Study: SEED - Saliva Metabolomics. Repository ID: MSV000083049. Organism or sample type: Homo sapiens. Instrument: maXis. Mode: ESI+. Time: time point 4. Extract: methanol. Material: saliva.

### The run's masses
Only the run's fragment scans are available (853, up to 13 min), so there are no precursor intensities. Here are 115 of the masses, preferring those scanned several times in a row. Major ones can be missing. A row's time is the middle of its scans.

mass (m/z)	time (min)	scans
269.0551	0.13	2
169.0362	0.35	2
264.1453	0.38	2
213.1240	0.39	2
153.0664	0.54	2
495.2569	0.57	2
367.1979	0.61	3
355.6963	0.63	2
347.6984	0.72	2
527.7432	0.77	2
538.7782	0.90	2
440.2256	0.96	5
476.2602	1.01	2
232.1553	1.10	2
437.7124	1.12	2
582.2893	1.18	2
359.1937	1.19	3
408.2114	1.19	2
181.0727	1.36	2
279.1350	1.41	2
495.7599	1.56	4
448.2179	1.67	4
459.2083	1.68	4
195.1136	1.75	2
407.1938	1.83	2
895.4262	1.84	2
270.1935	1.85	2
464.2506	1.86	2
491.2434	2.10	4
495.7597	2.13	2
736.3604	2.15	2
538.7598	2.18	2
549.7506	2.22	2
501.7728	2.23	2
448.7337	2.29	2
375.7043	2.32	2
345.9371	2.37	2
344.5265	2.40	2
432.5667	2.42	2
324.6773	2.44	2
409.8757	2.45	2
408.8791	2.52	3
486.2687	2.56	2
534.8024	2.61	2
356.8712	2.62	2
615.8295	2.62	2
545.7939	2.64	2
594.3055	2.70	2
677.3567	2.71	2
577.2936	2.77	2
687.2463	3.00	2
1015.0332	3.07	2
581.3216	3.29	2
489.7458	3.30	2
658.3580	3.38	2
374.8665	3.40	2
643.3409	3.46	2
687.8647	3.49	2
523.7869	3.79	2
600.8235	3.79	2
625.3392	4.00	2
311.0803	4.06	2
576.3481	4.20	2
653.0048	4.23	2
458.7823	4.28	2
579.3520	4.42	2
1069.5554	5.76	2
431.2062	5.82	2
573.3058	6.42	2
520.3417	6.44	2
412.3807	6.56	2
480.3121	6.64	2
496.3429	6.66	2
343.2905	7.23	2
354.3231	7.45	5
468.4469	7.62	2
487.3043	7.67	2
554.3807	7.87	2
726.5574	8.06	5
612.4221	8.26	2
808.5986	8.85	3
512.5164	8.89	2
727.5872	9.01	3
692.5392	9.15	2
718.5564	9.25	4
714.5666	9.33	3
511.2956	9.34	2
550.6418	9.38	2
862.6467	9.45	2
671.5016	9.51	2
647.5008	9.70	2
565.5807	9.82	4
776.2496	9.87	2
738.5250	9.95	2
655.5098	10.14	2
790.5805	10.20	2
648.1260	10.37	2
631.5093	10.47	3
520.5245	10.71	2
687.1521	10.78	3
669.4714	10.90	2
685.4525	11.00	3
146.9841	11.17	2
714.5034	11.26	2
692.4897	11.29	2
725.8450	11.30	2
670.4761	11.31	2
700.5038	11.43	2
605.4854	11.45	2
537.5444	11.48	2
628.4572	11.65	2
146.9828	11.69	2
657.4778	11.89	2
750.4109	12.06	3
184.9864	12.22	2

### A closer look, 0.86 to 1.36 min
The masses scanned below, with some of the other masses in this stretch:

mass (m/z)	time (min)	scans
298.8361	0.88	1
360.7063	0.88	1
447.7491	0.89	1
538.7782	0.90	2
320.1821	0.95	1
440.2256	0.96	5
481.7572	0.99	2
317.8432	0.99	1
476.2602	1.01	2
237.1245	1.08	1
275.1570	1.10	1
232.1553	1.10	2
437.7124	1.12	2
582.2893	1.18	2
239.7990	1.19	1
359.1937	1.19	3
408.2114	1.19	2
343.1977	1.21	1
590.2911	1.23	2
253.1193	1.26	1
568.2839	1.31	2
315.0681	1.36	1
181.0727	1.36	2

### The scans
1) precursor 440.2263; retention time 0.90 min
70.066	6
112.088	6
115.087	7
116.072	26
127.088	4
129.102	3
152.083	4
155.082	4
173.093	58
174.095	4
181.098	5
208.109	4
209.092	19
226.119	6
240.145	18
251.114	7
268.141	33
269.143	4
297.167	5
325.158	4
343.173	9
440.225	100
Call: Fragment formulas: 268.141 C11H18N5O3+, 209.092 C10H13N2O3+, 173.093 C7H13N2O3+, 116.072 C5H10NO2+. Likely formula C18H29N7O6 ([M+H]+, ion C18H30N7O6+). Confidence 0.97. Likely class: Polypeptides.
Chance of each structure for C18H29N7O6 [M+H]+:
N=C(N)NCCCC(NC(=O)C1CCC(=O)N1)C(=O)NCC(=O)N1CCCC1C(=O)O (in silico) (0.21)
something else (0.79)

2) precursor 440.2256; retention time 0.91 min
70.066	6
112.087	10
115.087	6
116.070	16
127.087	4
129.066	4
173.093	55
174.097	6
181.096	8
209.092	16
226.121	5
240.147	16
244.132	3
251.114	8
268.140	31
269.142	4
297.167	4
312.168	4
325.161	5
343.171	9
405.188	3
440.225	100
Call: Peaks explained: 209.092 C10H13N2O3+, 173.093 C7H13N2O3+. Likely formula C18H29N7O6 ([M+H]+, ion C18H30N7O6+). Confidence 0.98. Likely class: Polypeptides.
Chance of each structure for C18H29N7O6 [M+H]+:
N=C(N)NCCCC(NC(=O)C1CCC(=O)N1)C(=O)NCC(=O)N1CCCC1C(=O)O (in silico) (0.21)
something else (0.79)

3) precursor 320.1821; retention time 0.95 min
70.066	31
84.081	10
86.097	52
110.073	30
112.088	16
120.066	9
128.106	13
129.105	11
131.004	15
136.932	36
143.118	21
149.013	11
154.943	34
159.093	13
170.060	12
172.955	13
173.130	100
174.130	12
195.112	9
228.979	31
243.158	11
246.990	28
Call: Small ions: 86.097 C5H12N+, 84.081 C5H10N+, 70.066 C4H8N+.

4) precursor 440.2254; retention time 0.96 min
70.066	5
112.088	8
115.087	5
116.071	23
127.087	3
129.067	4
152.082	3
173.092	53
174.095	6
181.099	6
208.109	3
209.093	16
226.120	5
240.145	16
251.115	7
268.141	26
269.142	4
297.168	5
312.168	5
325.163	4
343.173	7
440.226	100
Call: Fragments: 343.173 C13H23N6O5+, 268.141 C11H18N5O3+, 209.093 C10H13N2O3+, 173.092 C7H13N2O3+, 116.071 C5H10NO2+, 112.088 C5H10N3+. Likely formula C18H29N7O6 ([M+H]+, ion C18H30N7O6+). Confidence 0.98. Likely class: Polypeptides.
Chance of each structure for C18H29N7O6 [M+H]+:
N=C(N)NCCCC(NC(=O)C1CCC(=O)N1)C(=O)NCC(=O)N1CCCC1C(=O)O (in silico) (0.21)
something else (0.79)

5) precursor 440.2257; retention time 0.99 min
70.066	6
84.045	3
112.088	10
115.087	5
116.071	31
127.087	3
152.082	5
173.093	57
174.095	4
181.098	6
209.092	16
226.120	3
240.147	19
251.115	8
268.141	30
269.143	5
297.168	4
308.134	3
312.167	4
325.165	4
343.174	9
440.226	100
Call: Assigned ions: 173.093 C7H13N2O3+, 116.071 C5H10NO2+. Likely formula C18H29N7O6 ([M+H]+, ion C18H30N7O6+). Confidence 0.98. Likely class: Polypeptides.
Chance of each structure for C18H29N7O6 [M+H]+:
N=C(N)NCCCC(NC(=O)C1CCC(=O)N1)C(=O)NCC(=O)N1CCCC1C(=O)O (in silico) (0.21)
something else (0.79)

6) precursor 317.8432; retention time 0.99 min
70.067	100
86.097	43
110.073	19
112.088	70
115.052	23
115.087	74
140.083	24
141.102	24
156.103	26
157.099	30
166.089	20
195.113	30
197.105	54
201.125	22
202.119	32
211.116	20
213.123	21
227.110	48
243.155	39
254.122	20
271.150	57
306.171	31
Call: Small ions: 115.087 C5H11N2O+, 86.097 C5H12N+, 70.067 C4H8N+.

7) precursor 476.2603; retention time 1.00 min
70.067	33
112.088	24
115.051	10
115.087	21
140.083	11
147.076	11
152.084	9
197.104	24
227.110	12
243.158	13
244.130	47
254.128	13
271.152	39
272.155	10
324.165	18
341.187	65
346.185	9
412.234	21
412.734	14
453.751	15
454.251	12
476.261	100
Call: Small ions: 147.076 C5H11N2O3+, 115.087 C5H11N2O+, 70.067 C4H8N+.

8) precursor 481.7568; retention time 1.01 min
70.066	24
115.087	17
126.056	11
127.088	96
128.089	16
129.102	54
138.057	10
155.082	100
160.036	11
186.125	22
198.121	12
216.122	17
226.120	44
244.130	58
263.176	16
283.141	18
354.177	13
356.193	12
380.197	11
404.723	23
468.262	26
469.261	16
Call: Small ions: 115.087 C5H11N2O+, 70.066 C4H8N+.

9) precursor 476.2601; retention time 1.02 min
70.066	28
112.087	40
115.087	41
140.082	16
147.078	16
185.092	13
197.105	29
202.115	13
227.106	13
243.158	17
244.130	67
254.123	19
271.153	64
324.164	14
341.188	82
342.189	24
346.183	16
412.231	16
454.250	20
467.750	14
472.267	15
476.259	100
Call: Small ions: 115.087 C5H11N2O+, 70.066 C4H8N+.

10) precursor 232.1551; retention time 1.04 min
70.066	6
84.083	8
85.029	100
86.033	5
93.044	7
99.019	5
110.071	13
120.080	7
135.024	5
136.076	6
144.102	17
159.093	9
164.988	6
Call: Assigned product ions: 144.102 C7H14NO2+, 85.029 C4H5O2+. The ion is C11H22NO4+. Confidence 1.00.

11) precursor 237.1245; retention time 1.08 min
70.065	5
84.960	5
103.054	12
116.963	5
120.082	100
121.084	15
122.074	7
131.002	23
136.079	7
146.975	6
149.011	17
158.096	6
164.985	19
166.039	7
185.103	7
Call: Assigned ions: 158.096 C11H12N+, 120.082 C8H10N+, 103.054 C8H7+. Likely formula C12H16N2O3 ([M+H]+, ion C12H17N2O3+). Confidence 0.90. Likely class: Carboxylic acids and derivatives.

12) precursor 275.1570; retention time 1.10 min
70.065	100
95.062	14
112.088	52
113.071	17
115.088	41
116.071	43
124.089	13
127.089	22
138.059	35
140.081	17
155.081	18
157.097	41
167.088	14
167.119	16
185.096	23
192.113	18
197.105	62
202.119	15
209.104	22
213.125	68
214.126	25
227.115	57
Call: Small ions: 115.088 C5H11N2O+, 95.062 C5H7N2+, 70.065 C4H8N+.

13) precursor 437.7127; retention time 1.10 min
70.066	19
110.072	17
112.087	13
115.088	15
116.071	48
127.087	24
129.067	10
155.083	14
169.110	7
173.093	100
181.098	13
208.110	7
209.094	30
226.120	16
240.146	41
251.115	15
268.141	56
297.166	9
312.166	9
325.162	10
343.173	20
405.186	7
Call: Small ions: 116.071 C5H10NO2+, 115.088 C5H11N2O+, 70.066 C4H8N+.

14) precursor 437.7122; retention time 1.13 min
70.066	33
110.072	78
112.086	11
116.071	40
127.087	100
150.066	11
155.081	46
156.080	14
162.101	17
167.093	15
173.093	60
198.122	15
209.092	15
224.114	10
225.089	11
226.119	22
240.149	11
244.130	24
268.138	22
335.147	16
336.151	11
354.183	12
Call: Small ions: 116.071 C5H10NO2+, 70.066 C4H8N+.

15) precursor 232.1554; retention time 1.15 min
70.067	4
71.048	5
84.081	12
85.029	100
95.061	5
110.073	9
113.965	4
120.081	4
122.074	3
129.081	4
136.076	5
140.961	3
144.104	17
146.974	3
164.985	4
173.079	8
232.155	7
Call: Assigned ions: 144.104 C7H14NO2+, 136.076 C8H10NO+, 85.029 C4H5O2+, 84.081 C5H10N+, 71.048 C4H7O+, 70.067 C4H8N+. The ion is C11H22NO4+. Confidence 1.00. Likely class: Fatty Acyls.

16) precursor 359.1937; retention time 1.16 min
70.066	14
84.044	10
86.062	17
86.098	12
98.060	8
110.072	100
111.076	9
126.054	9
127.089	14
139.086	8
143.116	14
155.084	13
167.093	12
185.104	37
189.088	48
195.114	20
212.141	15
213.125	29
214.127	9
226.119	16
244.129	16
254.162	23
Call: Small ions: 127.089 C6H11N2O+, 86.098 C5H12N+, 86.062 C4H8NO+, 70.066 C4H8N+. Candidate ion formulas, none certain: C15H27N4O6+, score 0.08.

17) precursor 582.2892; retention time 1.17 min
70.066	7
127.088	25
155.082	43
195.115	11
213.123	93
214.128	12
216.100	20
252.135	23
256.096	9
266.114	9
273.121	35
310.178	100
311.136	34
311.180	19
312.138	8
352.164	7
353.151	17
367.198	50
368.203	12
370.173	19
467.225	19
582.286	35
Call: Assigned product ions: 467.225 C20H31N6O7+, 353.151 C15H21N4O6+, 252.135 C12H18N3O3+, 213.123 C10H17N2O3+, 155.082 C7H11N2O2+, 127.088 C6H11N2O+. Likely formula C25H39N7O9 ([M+H]+, ion C25H40N7O9+). Confidence 0.94.
Chance of each structure for C25H39N7O9 [M+H]+:
NC(=O)CCC(NC(=O)C(N)CO)C(=O)NCC(=O)N1CCCC1C(=O)N1CCCC1C(=O)N1CCCC1C(=O)O (in silico) (0.22)
something else (0.78)

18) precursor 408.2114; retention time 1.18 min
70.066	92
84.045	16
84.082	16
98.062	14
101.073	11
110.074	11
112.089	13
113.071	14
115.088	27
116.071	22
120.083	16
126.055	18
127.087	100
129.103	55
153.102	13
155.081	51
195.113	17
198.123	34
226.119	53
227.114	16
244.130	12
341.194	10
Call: Small ions: 116.071 C5H10NO2+, 115.088 C5H11N2O+, 84.082 C5H10N+, 84.045 C4H6NO+, 70.066 C4H8N+.

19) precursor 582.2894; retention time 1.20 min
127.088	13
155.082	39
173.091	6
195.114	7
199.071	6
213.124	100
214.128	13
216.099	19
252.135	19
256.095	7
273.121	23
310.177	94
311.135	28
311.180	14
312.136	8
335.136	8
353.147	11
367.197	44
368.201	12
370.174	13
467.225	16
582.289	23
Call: Fragments: 467.225 C20H31N6O7+, 252.135 C12H18N3O3+, 213.124 C10H17N2O3+, 155.082 C7H11N2O2+. Likely formula C25H39N7O9 ([M+H]+, ion C25H40N7O9+). Confidence 0.94.
Chance of each structure for C25H39N7O9 [M+H]+:
NC(=O)CCC(NC(=O)C(N)CO)C(=O)NCC(=O)N1CCCC1C(=O)N1CCCC1C(=O)N1CCCC1C(=O)O (in silico) (0.22)
something else (0.78)

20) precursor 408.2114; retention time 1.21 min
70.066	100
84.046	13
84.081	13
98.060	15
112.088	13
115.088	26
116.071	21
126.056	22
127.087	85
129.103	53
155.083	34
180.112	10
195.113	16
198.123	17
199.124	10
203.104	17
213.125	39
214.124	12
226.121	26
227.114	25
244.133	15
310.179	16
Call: Small ions: 116.071 C5H10NO2+, 115.088 C5H11N2O+, 84.081 C5H10N+, 84.046 C4H6NO+, 70.066 C4H8N+.

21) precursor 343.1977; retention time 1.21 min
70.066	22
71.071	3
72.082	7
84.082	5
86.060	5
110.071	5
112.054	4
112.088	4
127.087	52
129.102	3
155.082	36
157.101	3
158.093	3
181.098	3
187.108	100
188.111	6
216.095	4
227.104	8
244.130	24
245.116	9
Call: Fragments: 245.116 C10H17N2O5+, 244.130 C10H18N3O4+, 187.108 C8H15N2O3+, 155.082 C7H11N2O2+, 127.087 C6H11N2O+, 70.066 C4H8N+. Likely formula C15H26N4O5 ([M+H]+, ion C15H27N4O5+). Confidence 0.96. Likely class: Polypeptides.
Chance of each structure for C15H26N4O5 [M+H]+:
CC(NC(=O)C1CCCN1C(=O)CNC(=O)C(N)C(C)C)C(=O)O (in silico) (0.22)
something else (0.78)

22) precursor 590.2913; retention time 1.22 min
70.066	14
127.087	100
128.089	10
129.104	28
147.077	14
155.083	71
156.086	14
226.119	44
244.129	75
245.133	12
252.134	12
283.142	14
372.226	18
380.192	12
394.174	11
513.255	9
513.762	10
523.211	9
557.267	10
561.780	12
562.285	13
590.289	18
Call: Small ions: 70.066 C4H8N+.

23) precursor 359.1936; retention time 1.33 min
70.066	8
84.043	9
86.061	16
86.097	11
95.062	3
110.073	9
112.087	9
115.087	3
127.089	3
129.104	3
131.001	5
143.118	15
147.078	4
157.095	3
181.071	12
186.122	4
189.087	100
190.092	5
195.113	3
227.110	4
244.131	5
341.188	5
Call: Small ions: 86.097 C5H12N+, 86.061 C4H8NO+, 70.066 C4H8N+.

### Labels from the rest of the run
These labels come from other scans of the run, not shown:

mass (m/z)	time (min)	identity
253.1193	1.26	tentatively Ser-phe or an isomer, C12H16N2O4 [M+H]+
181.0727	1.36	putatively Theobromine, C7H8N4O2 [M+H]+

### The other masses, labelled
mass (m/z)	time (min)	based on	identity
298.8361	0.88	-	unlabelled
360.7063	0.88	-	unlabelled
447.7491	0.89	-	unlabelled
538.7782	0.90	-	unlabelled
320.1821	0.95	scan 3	unlabelled
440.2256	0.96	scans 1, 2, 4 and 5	probably C18H29N7O6 [M+H]+
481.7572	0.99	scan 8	unlabelled
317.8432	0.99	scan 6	unlabelled
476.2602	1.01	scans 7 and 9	unlabelled
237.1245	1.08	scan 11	probably C12H16N2O3 [M+H]+
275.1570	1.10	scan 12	unlabelled
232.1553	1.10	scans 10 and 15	C11H22NO4+
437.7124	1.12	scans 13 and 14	unlabelled
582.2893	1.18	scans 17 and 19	probably C25H39N7O9 [M+H]+
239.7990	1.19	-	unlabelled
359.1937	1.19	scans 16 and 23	unlabelled
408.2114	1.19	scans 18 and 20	unlabelled
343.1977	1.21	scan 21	probably C15H26N4O5 [M+H]+
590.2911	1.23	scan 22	unlabelled
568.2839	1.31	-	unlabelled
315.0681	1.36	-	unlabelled